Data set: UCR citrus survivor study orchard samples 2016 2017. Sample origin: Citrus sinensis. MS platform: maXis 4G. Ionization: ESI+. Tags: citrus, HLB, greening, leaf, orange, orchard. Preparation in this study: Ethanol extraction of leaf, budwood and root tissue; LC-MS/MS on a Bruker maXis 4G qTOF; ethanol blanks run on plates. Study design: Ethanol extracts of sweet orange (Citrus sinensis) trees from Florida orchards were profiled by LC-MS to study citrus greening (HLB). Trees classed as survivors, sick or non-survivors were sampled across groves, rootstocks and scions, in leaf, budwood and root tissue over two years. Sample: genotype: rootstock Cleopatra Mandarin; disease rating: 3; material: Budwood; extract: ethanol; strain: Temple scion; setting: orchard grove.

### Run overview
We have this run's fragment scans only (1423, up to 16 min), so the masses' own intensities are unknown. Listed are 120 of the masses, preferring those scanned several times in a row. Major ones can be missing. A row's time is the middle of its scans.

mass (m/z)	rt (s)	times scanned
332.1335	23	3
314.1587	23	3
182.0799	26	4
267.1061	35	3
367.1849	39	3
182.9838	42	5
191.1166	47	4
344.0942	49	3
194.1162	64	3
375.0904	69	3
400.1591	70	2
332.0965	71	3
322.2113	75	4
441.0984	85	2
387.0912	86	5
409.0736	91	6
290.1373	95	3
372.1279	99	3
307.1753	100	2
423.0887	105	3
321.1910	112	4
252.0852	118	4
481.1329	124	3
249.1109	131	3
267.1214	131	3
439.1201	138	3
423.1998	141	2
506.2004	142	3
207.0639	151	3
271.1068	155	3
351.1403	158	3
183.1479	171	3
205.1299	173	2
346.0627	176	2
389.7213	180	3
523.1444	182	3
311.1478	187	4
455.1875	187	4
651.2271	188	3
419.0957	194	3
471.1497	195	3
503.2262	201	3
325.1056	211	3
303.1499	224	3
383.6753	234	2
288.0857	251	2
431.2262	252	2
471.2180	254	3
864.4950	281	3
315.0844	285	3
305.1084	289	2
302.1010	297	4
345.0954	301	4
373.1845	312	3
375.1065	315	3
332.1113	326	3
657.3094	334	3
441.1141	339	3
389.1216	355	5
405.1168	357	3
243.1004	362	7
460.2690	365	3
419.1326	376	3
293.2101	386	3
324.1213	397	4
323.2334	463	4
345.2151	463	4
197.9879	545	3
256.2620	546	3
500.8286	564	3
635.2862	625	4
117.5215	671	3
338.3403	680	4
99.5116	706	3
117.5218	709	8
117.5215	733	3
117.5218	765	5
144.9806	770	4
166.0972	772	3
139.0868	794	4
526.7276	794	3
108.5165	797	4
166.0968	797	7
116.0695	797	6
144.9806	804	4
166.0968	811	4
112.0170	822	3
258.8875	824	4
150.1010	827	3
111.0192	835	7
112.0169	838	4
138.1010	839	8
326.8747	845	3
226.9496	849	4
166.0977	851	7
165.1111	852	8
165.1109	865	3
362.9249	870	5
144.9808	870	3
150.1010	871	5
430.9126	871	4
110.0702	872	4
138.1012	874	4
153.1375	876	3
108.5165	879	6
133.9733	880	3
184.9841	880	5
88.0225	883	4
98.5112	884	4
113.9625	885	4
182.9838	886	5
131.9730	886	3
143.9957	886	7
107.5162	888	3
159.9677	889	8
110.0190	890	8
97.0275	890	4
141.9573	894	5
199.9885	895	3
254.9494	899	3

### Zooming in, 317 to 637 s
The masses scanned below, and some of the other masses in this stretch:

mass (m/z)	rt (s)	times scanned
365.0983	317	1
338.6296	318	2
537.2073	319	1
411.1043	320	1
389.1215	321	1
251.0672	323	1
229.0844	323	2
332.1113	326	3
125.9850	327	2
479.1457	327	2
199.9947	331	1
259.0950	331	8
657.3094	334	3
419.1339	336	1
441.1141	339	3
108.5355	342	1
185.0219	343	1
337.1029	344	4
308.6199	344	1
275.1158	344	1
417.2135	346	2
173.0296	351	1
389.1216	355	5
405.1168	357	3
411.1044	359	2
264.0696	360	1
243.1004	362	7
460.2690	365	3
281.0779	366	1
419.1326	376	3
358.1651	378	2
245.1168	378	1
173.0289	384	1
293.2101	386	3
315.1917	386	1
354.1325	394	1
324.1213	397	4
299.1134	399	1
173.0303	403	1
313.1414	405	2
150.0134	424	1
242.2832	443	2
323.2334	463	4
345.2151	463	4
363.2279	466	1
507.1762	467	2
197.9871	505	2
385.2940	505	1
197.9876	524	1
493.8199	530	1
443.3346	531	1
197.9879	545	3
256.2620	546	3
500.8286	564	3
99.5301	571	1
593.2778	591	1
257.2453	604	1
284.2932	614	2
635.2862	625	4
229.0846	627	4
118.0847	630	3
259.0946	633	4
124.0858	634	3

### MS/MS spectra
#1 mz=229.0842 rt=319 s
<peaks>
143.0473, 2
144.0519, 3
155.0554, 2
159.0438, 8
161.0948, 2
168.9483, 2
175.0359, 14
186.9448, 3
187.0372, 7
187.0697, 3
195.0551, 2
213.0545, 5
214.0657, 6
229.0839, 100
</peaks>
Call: Best ion formula, uncertain: C14H13O3+.

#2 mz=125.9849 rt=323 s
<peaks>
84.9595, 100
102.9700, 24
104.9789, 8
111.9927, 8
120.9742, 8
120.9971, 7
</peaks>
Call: Likely calcium adduct ion: CaC3H4NO2+. (p = 0.89)

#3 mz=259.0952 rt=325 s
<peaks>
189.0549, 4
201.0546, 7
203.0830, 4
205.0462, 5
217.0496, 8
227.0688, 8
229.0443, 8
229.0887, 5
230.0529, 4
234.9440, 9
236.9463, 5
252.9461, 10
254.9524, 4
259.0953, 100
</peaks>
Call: The ion is C15H15O4+. A better scan would help confirm this.

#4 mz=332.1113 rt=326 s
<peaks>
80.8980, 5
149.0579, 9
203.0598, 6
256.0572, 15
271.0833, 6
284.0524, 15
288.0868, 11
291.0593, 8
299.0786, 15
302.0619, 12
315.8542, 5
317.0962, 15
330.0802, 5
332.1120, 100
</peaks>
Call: Best ion formula, uncertain: C17H18NO6+.

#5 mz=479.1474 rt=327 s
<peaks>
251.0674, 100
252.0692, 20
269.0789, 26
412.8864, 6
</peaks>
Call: Best ion formula, uncertain: C28H24NaO6+. A better scan would help confirm this. (p = 0.90).
Peak assignments: 251.0674 = C14H12NaO3+

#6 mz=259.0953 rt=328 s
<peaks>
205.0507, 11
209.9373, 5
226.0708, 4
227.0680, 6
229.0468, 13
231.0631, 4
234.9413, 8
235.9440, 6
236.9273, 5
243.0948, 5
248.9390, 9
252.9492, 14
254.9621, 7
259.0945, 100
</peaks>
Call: The ion is C15H15O4+. A better scan would help confirm this.

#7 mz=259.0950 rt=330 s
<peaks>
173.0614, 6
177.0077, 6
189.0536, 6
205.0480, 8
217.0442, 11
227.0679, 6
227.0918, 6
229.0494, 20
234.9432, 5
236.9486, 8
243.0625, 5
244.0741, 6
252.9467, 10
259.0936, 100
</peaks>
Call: Best ion formula, uncertain: C15H15O4+.

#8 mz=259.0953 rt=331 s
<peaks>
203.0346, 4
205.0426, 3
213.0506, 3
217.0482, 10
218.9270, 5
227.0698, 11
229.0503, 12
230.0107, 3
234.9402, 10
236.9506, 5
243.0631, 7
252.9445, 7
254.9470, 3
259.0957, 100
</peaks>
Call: Best ion formula, uncertain: C15H15O4+.

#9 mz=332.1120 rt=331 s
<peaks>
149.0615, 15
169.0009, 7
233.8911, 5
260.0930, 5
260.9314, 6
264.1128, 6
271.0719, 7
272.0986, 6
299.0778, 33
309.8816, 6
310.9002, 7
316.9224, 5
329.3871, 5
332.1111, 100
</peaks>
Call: Best ion formula, uncertain: C17H18NO6+. A better scan would help confirm this.

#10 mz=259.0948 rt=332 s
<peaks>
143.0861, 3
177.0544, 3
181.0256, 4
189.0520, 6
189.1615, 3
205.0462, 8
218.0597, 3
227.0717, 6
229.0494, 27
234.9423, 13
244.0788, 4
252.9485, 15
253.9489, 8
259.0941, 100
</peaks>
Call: The ion is C15H15O4+. A better scan would help confirm this.

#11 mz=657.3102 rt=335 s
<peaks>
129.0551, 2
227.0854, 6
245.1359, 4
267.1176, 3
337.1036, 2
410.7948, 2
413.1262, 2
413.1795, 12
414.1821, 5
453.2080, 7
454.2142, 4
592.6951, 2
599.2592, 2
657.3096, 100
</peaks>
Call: Formula candidates: C36H49O9S+ 0.10.

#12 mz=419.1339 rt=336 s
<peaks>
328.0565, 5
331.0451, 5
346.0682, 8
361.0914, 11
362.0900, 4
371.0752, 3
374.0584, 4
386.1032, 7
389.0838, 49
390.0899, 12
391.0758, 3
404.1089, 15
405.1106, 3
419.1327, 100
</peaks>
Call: [M+H]+ of C21H22O9; a weak lead is 7-Hydroxy-3,3',4',5,6,8-hexamethoxyflavone, COc1ccc(-c2oc3c(OC)c(O)c(OC)c(OC)c3c(=O)c2OC)cc1OC or something close to it. (p = 0.53). Likely class: Flavonoids.
Peak assignments: 331.0451 = C16H11O8+ loss of C5H12O | 361.0914 = C18H17O8+ loss of C3H6O | 371.0752 = C19H15O8+ | 389.0838 = C19H17O9+ loss of C2H6 | 419.1327 = C21H23O9+ precursor

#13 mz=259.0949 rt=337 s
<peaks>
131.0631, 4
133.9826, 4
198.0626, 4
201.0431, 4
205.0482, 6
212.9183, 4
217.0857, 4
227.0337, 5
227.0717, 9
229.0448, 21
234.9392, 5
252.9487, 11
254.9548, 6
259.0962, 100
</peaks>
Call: The ion is C15H15O4+. A better scan would help confirm this.

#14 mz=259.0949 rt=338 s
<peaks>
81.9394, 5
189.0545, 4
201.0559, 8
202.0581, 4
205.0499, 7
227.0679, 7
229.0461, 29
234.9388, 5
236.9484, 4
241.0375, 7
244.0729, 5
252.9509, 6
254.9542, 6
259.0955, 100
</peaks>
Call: The ion is C15H15O4+. A better scan would help confirm this.

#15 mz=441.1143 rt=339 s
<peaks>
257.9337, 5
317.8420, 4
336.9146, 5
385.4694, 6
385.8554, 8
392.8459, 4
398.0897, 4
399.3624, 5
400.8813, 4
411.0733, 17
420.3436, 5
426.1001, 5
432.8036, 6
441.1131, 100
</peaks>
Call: Appears at about the same time as scan 12, and together they fit one molecule, C21H22O9, as [M+H]+ there and [M+Na]+ here. So this ion is probably C21H22NaO9+.

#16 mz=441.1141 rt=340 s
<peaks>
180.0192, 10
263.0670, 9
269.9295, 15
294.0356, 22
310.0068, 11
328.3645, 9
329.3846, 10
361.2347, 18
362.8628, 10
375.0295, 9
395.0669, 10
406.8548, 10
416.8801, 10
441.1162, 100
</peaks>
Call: Comes out with scan 12, and together they fit one molecule, C21H22O9, as [M+H]+ there and [M+Na]+ here. That would make the ion C21H22NaO9+.

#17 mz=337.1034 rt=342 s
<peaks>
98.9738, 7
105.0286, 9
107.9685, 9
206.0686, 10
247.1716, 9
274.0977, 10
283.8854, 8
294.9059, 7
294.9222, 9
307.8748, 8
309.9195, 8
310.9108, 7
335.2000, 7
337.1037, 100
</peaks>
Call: Best ion formula, uncertain: C18H18NaO5+. This ion alone may not settle the call.

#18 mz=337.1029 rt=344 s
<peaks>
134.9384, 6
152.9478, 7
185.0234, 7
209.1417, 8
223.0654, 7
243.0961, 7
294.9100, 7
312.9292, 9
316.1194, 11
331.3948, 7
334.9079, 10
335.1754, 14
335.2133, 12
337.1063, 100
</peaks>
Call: Best ion formula, uncertain: C18H18NaO5+. This ion alone may not settle the call.

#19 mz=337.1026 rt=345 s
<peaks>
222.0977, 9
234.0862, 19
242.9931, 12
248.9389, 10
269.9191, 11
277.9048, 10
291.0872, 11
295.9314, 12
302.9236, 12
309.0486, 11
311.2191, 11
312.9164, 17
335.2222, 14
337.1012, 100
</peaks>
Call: Best ion formula, uncertain: C18H18NaO5+. This ion alone may not settle the call.

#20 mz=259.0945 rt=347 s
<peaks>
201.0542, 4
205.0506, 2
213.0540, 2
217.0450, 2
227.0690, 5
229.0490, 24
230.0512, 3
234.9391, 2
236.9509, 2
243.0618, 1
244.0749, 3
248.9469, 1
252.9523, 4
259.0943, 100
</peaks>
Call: Best ion formula, uncertain: C15H15O4+. (p = 0.73).
Peak assignments: 201.0542 = C12H9O3+ loss of C3H6O | 205.0506 = C11H9O4+ loss of C4H6 | 213.0540 = C13H9O3+ loss of C2H6O | 227.0690 = C14H11O3+ loss of CH4O | 229.0490 = C13H9O4+ loss of C2H6 | 259.0943 = C15H15O4+ precursor
Ranked candidates for C15H14O4 [M+H]+: 25% Xanthoxyletin, COc1c2c(cc3oc(=O)ccc13)OC(C)(C)C=C2 | 9% 5-Methoxyseselin, COc1cc2c(c3oc(=O)ccc13)C=CC(C)(C)O2 | 5% Alloxanthoxyletin, COc1cc2oc(=O)ccc2c2c1C=CC(C)(C)O2 | 61% not listed

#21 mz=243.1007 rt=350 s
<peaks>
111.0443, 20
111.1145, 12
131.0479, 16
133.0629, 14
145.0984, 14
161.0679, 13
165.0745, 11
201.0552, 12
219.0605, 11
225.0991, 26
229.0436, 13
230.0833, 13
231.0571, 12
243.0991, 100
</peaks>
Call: Best ion formula, uncertain: C15H15O3+. A better scan would help confirm this.

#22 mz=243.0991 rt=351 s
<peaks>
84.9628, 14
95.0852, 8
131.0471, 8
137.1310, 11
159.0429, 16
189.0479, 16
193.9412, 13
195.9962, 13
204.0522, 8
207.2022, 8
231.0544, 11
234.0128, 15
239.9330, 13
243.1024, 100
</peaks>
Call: The ion is C15H15O3+. A better scan would help confirm this.

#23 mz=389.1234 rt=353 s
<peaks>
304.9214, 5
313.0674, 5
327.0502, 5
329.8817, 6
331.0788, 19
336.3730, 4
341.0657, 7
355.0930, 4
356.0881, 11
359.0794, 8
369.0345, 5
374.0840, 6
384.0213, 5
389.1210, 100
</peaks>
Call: [M+H]+ of C20H20O8; probably Artemetin, COc1ccc(-c2oc3cc(OC)c(OC)c(O)c3c(=O)c2OC)cc1OC or a near isomer.

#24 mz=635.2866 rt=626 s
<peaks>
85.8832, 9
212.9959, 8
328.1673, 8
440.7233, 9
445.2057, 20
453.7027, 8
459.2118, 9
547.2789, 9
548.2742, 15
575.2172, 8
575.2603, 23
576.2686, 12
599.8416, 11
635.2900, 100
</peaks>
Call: The ion is C37H39N4O6+. A better scan would help confirm this.

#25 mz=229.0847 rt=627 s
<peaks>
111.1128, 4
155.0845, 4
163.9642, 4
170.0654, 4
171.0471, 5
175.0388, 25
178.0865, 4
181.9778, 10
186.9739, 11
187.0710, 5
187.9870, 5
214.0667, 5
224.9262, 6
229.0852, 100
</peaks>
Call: The ion is C14H13O3+. A better scan would help confirm this.

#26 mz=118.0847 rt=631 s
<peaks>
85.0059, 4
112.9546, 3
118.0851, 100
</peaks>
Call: Likely inorganic or metal-containing ion. A better scan would help confirm this. (p = 0.70)

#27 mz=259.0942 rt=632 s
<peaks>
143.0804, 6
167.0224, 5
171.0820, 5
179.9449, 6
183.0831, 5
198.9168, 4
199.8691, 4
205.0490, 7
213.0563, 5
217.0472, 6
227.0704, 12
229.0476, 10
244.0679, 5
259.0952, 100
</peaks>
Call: The ion is C15H15O4+. A better scan would help confirm this.

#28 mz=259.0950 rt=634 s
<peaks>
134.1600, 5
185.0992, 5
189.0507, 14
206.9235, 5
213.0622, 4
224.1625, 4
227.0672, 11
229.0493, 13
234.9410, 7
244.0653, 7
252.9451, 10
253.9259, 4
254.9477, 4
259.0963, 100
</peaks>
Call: The ion is C15H15O4+. A better scan would help confirm this.

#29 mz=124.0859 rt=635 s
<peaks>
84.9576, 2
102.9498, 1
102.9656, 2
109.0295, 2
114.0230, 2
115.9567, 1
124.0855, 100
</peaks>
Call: Best ion formula, uncertain: C6H10N3+. A better scan would help confirm this.

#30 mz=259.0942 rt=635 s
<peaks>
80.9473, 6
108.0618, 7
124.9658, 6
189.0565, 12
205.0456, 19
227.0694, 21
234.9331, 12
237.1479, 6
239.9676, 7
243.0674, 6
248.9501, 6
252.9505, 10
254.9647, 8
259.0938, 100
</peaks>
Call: The ion is C15H15O4+. A better scan would help confirm this.

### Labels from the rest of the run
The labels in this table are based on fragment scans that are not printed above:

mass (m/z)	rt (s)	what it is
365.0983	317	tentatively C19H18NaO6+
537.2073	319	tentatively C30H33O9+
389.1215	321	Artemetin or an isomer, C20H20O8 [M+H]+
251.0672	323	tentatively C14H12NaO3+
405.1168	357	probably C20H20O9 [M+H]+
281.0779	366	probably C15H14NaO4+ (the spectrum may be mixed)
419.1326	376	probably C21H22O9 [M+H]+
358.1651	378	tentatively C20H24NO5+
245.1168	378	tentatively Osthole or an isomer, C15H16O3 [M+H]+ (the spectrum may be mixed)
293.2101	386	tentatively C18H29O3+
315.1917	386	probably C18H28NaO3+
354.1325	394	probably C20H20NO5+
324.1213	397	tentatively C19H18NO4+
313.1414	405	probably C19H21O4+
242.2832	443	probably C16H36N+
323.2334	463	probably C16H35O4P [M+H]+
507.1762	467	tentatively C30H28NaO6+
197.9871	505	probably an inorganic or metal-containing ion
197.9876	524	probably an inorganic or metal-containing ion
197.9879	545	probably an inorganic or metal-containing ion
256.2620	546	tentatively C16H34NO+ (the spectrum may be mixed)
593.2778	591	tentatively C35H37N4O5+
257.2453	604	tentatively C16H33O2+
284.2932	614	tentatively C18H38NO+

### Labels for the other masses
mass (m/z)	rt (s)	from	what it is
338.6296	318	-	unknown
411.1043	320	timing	probably [M+Na]+ of the molecule that gives 389.1215 (Artemetin or an isomer)
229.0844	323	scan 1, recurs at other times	tentatively C14H13O3+ (perhaps background, or a peak's tail)
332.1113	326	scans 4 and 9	tentatively C17H18NO6+
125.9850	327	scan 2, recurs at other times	probably a calcium adduct ion (perhaps background, or a peak's tail)
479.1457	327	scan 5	tentatively C28H24NaO6+
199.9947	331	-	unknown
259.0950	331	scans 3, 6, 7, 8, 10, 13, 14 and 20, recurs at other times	probably C15H15O4+ (perhaps background, or a peak's tail)
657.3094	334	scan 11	unknown
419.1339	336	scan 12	tentatively 7-Hydroxy-3,3',4',5,6,8-hexamethoxyflavone or an isomer, C21H22O9 [M+H]+
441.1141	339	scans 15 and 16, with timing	probably [M+Na]+ of the molecule that gives 419.1339 (tentatively 7-Hydroxy-3,3',4',5,6,8-hexamethoxyflavone or an isomer)
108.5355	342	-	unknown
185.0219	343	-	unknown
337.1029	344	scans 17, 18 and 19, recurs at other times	tentatively C18H18NaO5+ (perhaps background, or a peak's tail)
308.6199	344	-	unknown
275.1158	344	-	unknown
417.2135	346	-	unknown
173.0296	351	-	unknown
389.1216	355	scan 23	likely Artemetin or an isomer, C20H20O8 [M+H]+
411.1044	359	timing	probably [M+Na]+ of the molecule that gives 389.1216 (likely Artemetin or an isomer)
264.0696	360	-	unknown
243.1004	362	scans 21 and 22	tentatively C15H15O3+
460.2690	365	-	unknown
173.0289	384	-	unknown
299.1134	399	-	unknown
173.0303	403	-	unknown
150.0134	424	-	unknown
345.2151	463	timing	probably [M+Na]+ of the molecule that gives 323.2334 (C16H35O4P)
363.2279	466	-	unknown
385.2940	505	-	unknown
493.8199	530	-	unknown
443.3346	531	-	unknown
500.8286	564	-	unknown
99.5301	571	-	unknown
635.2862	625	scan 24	probably C37H39N4O6+
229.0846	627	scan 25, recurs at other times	probably C14H13O3+ (perhaps background, or a peak's tail)
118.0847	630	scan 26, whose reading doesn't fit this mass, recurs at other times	unknown (perhaps background, or a peak's tail)
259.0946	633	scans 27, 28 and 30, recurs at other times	probably C15H15O4+ (perhaps background, or a peak's tail)
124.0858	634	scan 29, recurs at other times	tentatively C6H10N3+ (perhaps background, or a peak's tail)

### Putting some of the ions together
- At 321 s, 2 masses probably come from one molecule, Artemetin or an isomer (C20H20O8): 389.1215 [M+H]+ and 411.1043 [M+Na]+.
- At 336 s, 2 masses probably come from one molecule, tentatively 7-Hydroxy-3,3',4',5,6,8-hexamethoxyflavone or an isomer (C21H22O9): 419.1339 [M+H]+ and 441.1141 [M+Na]+.
- At 355 s, 2 masses probably come from one molecule, likely Artemetin or an isomer (C20H20O8): 389.1216 [M+H]+ and 411.1044 [M+Na]+.
- At 463 s, 2 masses probably come from one molecule, C16H35O4P: 323.2334 [M+H]+ and 345.2151 [M+Na]+.